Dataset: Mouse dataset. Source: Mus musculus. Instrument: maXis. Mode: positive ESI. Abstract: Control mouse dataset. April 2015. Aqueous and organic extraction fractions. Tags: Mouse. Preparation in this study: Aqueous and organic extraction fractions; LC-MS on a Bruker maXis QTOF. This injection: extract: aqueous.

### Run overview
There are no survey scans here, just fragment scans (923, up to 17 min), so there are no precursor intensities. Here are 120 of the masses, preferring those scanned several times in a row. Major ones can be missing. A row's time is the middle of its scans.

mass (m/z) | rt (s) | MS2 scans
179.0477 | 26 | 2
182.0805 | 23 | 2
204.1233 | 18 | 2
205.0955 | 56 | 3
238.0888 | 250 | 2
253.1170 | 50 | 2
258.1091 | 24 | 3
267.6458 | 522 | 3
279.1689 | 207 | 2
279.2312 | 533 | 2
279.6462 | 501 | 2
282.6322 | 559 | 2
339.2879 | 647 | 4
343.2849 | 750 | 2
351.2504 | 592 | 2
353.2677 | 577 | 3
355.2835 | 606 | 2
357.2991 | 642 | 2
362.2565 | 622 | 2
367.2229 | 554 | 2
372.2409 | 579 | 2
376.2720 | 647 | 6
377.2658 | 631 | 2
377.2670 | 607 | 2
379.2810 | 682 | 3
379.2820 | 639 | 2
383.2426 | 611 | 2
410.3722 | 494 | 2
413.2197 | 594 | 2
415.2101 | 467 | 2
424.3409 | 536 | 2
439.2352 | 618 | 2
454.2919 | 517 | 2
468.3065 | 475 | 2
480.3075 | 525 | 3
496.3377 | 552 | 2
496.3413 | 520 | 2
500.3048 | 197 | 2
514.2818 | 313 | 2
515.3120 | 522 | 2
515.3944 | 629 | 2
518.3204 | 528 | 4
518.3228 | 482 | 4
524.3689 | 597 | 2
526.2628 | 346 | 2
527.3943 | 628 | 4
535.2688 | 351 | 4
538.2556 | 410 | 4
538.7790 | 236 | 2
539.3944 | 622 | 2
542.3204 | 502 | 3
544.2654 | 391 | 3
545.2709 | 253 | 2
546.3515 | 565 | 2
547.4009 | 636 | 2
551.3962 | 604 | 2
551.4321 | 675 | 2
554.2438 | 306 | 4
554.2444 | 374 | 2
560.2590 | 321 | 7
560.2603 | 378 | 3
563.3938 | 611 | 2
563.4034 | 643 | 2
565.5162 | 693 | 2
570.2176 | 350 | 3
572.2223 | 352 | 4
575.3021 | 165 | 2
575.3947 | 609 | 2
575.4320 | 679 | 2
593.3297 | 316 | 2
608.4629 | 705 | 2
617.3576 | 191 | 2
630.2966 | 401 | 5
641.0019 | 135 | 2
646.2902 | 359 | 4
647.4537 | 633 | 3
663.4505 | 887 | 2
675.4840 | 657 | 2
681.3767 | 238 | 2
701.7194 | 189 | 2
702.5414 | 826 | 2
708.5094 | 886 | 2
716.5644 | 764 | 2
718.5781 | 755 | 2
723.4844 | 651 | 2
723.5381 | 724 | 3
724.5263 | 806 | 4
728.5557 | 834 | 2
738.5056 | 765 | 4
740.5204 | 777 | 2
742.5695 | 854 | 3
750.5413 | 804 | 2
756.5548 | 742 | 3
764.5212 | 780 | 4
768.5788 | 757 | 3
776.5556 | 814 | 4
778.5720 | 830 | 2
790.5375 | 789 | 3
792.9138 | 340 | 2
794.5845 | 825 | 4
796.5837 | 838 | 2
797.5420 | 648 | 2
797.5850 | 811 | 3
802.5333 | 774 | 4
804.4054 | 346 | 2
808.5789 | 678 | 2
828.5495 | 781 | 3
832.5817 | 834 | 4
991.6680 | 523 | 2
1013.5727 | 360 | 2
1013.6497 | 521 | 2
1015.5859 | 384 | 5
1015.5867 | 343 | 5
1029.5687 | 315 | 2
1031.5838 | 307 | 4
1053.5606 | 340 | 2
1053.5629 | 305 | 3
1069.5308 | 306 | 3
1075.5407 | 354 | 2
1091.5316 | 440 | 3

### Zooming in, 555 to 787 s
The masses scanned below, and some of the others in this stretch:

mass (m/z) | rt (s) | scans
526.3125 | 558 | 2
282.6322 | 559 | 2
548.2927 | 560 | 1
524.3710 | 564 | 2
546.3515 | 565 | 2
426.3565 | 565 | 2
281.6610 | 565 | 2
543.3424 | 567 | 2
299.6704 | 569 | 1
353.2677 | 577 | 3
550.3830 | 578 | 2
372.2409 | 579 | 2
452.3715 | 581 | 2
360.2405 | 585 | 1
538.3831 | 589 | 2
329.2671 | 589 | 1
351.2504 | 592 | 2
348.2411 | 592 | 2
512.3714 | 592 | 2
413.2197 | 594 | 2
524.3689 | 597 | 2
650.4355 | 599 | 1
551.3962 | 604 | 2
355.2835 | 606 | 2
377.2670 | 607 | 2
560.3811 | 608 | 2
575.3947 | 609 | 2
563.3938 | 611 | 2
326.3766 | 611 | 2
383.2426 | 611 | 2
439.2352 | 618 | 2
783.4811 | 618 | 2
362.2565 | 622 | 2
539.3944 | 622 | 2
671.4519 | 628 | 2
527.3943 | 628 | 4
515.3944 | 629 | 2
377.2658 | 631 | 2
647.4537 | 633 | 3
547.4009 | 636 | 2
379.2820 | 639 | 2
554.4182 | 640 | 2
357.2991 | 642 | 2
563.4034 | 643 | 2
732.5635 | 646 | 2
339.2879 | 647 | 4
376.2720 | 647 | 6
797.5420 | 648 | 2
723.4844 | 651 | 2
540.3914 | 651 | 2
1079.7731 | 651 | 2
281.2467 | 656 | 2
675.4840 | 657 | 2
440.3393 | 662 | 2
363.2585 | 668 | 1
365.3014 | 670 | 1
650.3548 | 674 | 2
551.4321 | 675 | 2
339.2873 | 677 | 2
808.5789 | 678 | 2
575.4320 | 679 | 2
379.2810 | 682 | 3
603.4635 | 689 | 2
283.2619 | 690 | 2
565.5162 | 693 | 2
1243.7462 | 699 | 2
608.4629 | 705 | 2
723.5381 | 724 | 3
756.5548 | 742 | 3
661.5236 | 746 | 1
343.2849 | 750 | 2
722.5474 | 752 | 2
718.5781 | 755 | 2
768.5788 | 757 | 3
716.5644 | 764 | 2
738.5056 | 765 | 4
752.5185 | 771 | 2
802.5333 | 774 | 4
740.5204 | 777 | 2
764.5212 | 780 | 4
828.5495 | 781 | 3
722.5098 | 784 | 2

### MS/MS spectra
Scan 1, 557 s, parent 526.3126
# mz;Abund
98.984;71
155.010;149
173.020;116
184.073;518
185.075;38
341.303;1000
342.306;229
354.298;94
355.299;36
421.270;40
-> A weak lead: LPS 18:0, C24H48NO9P, [M+H]+. Confidence 0.57.
Peak assignments:
98.984: H4O4P+
155.010: C3H8O5P+
173.020: C3H10O6P+
184.073: C5H15NO4P+
341.303: C21H41O3+ (loss of C3H8NO6P)
354.298: C21H40NO3+ (loss of C3H9O6P)
421.270: C21H42O6P+ (loss of C3H7NO3)

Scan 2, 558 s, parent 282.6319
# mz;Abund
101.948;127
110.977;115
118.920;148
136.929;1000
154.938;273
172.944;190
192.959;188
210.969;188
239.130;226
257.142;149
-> Likely inorganic or metal-containing ion. A better scan would help confirm this. Confidence 0.70.

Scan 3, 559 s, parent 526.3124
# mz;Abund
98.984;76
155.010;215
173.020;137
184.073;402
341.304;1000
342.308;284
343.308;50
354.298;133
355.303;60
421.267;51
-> A weak lead: LPS 18:0, C24H48NO9P, [M+H]+. Confidence 0.57.
Peak assignments:
98.984: H4O4P+
155.010: C3H8O5P+
173.020: C3H10O6P+
184.073: C5H15NO4P+
341.304: C21H41O3+ (loss of C3H8NO6P)
354.298: C21H40NO3+ (loss of C3H9O6P)

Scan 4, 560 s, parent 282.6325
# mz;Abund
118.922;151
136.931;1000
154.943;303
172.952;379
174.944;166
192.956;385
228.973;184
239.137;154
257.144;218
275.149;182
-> Likely inorganic or metal-containing ion. A better scan would help confirm this. Confidence 0.76.

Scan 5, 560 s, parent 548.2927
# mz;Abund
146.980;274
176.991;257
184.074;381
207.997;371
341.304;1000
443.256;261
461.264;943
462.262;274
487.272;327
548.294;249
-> Comes out with scan 1, and together they fit one molecule, C24H48NO9P, as [M+H]+ there and [M+Na]+ here. A weak lead: LPS 18:0, C24H48NO9P, [M+Na]+. Confidence 0.61.
Peak assignments:
146.980: C3HNO6+•
176.991: C3H7NaO5P+
207.997: C3H8NNaO6P+
341.304: C21H41O3+
443.256: C23H40O6P+
462.262: C22H41NO7P+
548.294: C24H48NNaO9P+ precursor

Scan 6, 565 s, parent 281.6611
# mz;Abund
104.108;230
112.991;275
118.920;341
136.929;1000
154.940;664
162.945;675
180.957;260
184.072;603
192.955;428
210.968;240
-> Likely inorganic or metal-containing ion. Confidence 0.80.

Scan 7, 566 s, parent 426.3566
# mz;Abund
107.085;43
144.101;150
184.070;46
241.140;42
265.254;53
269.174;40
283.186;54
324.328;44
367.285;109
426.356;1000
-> Losses from the precursor: C3H9N to 367.285. By mass alone: 107.085 C8H11+.

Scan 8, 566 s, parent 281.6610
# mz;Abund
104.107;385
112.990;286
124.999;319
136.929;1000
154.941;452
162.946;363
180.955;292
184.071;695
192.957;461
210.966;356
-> Likely inorganic or metal-containing ion. Confidence 0.80.

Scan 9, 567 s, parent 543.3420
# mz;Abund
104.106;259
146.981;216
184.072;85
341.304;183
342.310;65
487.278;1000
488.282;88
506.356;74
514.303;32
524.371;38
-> A weak lead: LPS 18:0, C24H48NO9P, [M+NH4]+. Another ion of the same compound would help confirm this. Confidence 0.57.
Peak assignments:
104.106: C5H14NO+
184.072: C5H15NO4P+
341.304: C21H41O3+
487.278: C20H44N2O9P+ (loss of C4H8)

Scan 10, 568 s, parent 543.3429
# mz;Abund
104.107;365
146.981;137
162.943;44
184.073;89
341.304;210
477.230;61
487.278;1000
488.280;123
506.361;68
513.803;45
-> Losses from the precursor: C4H8 to 487.278. By mass alone: 104.107 C5H14NO+. Commonly read as 104.107 (choline), though other structures fit.

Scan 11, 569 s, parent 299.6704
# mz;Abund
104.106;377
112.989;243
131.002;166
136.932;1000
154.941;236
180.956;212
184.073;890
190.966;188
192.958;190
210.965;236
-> Likely inorganic or metal-containing ion. A better scan would help confirm this. Confidence 0.71.

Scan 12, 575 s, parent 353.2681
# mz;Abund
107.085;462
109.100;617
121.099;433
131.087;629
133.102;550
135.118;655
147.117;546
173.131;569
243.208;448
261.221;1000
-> C21H37O4+; most likely C21H36O4 as [M+H]+. No structure assigned.

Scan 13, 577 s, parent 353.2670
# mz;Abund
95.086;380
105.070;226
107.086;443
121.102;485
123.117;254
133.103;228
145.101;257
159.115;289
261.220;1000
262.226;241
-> C21H37O4+; most likely C21H36O4 as [M+H]+. No structure assigned. Confidence 0.88.
Peak assignments:
95.086: C7H11+
105.070: C8H9+
107.086: C8H11+
121.102: C9H13+
123.117: C9H15+
145.101: C11H13+
261.220: C18H29O+ (loss of C3H8O3)

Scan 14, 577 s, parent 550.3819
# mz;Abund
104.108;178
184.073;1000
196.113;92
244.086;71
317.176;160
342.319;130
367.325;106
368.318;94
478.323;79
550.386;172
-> A weak lead: LPC 20:1, C28H56NO7P, [M+H]+. Confidence 0.63.
Peak assignments:
104.108: C5H14NO+
184.073: C5H15NO4P+
550.386: C28H57NO7P+ precursor

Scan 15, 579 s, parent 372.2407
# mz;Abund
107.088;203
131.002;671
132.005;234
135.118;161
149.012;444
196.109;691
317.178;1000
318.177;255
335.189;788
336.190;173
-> Unknown.

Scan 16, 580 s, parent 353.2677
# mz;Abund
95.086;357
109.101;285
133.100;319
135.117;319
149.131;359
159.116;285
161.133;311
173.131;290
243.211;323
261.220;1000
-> A weak lead: MG 18:3, C21H36O4, [M+H]+. Confidence 0.51.
Peak assignments:
95.086: C7H11+
109.101: C8H13+
135.117: C10H15+
159.116: C12H15+
161.133: C12H17+ (loss of C9H20O4)
173.131: C13H17+
243.211: C18H27+
261.220: C18H29O+ (loss of C3H8O3)

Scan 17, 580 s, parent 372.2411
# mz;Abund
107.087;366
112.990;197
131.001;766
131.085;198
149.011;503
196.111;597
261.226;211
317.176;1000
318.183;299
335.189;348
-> Tentative composition C23H35NOP+. Possibly formed in the source. Some main peaks are unassigned, so the spectrum may be mixed.

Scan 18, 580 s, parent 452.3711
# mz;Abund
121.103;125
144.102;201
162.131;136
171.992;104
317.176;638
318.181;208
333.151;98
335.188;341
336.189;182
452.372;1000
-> Tentative composition C27H50NO4+. A better scan would help confirm this. Some main peaks are unassigned, so the spectrum may be mixed.

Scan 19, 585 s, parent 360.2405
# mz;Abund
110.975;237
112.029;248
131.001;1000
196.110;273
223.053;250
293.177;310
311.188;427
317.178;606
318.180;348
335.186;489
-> Not annotated.

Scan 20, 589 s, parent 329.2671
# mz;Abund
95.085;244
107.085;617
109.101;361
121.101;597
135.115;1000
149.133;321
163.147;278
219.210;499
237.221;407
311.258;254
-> Ion formula C19H37O4+; adduct and structure open. Confidence 1.00. Class: Glycerolipids.
Peak assignments:
95.085: C7H11+
107.085: C8H11+
109.101: C8H13+
121.101: C9H13+
163.147: C12H19+
219.210: C16H27+
237.221: C16H29O+ (loss of C3H8O3)
311.258: C19H35O3+ (loss of H2O)

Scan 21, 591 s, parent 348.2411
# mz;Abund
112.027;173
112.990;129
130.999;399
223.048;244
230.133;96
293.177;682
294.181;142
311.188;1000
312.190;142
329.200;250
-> No annotation.

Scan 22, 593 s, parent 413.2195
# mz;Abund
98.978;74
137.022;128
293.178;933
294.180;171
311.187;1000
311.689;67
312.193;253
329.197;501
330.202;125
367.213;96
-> Tentative formulas, best first: C19H33N4O4S+, score 0.09.

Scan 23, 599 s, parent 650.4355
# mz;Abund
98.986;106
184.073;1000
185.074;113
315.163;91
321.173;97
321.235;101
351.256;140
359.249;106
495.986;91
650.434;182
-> C33H65NO9P+; most likely C33H64NO9P as [M+H]+. No structure assigned. Confidence 0.77. Class: Glycerophospholipids.
Peak assignments:
184.073: C5H15NO4P+
351.256: C24H33NO+•
650.434: C33H65NO9P+ precursor

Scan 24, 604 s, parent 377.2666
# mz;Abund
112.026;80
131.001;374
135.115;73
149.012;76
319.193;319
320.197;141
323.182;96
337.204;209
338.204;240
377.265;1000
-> Tentative composition C23H37O4+. A better scan would help confirm this.

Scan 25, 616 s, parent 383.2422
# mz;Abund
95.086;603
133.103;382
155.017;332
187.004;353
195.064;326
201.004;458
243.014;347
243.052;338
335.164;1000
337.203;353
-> Tentative composition C21H35O6+. Some main peaks are unassigned, so the spectrum may be mixed.

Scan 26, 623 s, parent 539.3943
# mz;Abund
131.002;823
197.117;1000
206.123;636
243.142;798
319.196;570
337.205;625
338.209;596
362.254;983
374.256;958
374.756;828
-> Unknown.

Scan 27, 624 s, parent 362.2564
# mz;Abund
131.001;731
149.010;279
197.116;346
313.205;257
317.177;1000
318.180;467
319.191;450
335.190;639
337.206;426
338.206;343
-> No annotation.

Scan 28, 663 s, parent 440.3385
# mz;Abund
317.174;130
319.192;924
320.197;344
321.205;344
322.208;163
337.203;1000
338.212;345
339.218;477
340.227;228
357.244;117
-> Unknown.

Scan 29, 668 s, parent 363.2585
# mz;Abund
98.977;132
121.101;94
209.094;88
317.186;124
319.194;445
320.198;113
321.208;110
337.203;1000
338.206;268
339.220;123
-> By mass alone: 121.101 C9H13+.

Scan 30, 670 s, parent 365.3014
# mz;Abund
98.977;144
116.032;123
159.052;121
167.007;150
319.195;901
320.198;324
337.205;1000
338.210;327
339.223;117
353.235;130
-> No confident match or formula.

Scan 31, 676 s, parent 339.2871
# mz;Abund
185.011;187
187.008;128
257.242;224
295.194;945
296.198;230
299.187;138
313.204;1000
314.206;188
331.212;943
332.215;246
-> Not annotated.

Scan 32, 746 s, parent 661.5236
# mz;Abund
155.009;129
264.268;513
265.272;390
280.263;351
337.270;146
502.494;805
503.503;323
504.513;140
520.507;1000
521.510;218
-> A weak lead: PE-Cer 34:1;O2, C36H73N2O6P, [M+H]+. Confidence 0.55.
Peak assignments:
264.268: C18H34N+
280.263: C18H34NO+
502.494: C34H64NO+
504.513: C34H66NO+ (loss of C2H8NO5P)
520.507: C34H66NO2+ (loss of C2H8NO4P)

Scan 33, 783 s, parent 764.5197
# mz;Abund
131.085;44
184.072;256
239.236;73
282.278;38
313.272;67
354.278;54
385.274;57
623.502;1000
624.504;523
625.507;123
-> Ion formula C43H75NO8P+; adduct and structure open. Confidence 0.99. Class: Glycerophospholipids.
Peak assignments:
131.085: C10H11+
184.072: C5H15NO4P+
239.236: C16H31O+
313.272: C19H37O3+
385.274: C25H37O3+
623.502: C41H67O4+ (loss of C2H8NO4P)

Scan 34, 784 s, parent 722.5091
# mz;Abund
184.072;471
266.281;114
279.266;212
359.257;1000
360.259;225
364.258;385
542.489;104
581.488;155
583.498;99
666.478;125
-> Ion formula C41H73NO7P+; adduct and structure open. Confidence 1.00. Class: Glycerophospholipids.
Peak assignments:
184.072: C5H15NO4P+
279.266: C19H35O+
359.257: C23H35O3+
364.258: C18H39NO4P+

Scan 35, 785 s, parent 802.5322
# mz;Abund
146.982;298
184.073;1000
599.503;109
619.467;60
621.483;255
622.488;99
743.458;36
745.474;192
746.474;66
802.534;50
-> Ion formula C44H78NNaO8P+; adduct and structure open. Confidence 0.94. Class: Glycerophospholipids.
Peak assignments:
146.982: C2H5NaO4P+
745.474: C41H71NaO8P+ (loss of C3H7N)
746.474: C40H70NNaO8P+ (loss of C4H8)
802.534: C44H78NNaO8P+ precursor

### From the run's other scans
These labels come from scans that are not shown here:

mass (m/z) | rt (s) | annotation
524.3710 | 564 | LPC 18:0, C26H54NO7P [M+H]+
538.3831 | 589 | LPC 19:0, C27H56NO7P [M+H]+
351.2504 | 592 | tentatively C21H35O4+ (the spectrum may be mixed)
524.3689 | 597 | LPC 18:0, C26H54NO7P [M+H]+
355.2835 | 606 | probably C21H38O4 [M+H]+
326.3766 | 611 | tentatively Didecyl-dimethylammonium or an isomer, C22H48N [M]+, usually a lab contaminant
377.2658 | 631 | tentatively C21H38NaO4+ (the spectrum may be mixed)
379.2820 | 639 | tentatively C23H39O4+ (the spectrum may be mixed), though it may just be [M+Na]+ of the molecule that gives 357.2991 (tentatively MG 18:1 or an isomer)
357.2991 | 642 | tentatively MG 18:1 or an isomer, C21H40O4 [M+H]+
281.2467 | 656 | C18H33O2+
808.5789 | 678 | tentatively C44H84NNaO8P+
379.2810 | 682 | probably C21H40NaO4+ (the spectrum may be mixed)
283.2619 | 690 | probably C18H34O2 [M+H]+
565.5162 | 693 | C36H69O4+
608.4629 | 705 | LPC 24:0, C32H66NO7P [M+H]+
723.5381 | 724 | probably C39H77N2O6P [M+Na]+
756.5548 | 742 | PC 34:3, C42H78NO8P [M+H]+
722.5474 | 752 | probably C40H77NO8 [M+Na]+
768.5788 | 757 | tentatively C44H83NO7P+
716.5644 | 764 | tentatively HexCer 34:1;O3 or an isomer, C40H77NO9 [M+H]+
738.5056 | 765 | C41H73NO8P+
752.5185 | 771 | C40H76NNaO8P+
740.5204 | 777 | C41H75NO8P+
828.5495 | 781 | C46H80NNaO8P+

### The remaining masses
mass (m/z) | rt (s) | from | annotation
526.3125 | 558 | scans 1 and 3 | tentatively LPS 18:0, C24H48NO9P [M+H]+
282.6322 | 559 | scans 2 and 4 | probably an inorganic or metal-containing ion
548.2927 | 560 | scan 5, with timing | probably [M+Na]+ of the molecule that gives 526.3125 (tentatively LPS 18:0)
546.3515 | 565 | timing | probably [M+Na]+ of the molecule that gives 524.3710 (LPC 18:0)
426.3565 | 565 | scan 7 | unlabelled
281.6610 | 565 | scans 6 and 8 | probably an inorganic or metal-containing ion
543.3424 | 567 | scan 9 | tentatively LPS 18:0, C24H48NO9P [M+NH4]+
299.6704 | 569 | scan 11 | probably an inorganic or metal-containing ion
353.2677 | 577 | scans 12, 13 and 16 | tentatively MG 18:3, C21H36O4 [M+H]+
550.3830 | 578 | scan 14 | tentatively LPC 20:1, C28H56NO7P [M+H]+
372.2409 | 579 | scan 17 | tentatively C23H35NOP+ (the spectrum may be mixed)
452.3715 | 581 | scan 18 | tentatively C27H50NO4+ (the spectrum may be mixed)
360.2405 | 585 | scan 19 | unlabelled
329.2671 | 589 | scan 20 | C19H37O4+
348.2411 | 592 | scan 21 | unlabelled
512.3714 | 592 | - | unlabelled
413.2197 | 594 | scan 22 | unlabelled
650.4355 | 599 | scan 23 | probably C33H64NO9P [M+H]+
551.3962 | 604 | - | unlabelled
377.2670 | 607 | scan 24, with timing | tentatively C23H37O4+, though it may just be [M+Na]+ of the molecule that gives 355.2835 (C21H38O4)
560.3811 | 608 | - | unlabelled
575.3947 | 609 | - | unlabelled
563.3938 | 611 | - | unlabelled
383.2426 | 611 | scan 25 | tentatively C21H35O6+ (the spectrum may be mixed)
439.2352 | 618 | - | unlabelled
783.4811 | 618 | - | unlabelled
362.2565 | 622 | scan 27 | unlabelled
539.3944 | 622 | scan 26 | unlabelled
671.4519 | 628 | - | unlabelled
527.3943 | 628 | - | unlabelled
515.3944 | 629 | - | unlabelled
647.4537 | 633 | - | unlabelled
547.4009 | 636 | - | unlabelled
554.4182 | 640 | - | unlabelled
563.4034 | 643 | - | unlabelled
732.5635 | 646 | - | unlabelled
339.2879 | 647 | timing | probably [M+H-H2O]+ of the molecule that gives 357.2991 (tentatively MG 18:1 or an isomer)
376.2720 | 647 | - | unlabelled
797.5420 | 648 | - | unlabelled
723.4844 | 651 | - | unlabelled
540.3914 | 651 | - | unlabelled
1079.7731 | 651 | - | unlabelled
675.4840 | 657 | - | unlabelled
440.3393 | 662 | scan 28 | unlabelled
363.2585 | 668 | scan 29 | unlabelled
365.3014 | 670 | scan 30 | unlabelled
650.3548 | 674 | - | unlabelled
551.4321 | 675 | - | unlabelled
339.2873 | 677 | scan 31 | unlabelled
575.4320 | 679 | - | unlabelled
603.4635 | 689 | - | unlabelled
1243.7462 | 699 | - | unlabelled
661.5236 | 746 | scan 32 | tentatively PE-Cer 34:1;O2, C36H73N2O6P [M+H]+
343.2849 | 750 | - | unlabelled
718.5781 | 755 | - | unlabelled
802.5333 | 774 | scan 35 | C44H78NNaO8P+
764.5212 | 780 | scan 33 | C43H75NO8P+
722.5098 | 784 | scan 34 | C41H73NO7P+

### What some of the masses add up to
- At 558 s, 2 masses probably come from one molecule, tentatively LPS 18:0 (C24H48NO9P): 526.3125 [M+H]+ and 548.2927 [M+Na]+.
- At 564 s, 2 masses probably come from one molecule, LPC 18:0 (C26H54NO7P): 524.3710 [M+H]+ and 546.3515 [M+Na]+.
- At 642 s, 2 masses probably come from one molecule, tentatively MG 18:1 or an isomer (C21H40O4): 357.2991 [M+H]+ and 339.2879 [M+H-H2O]+.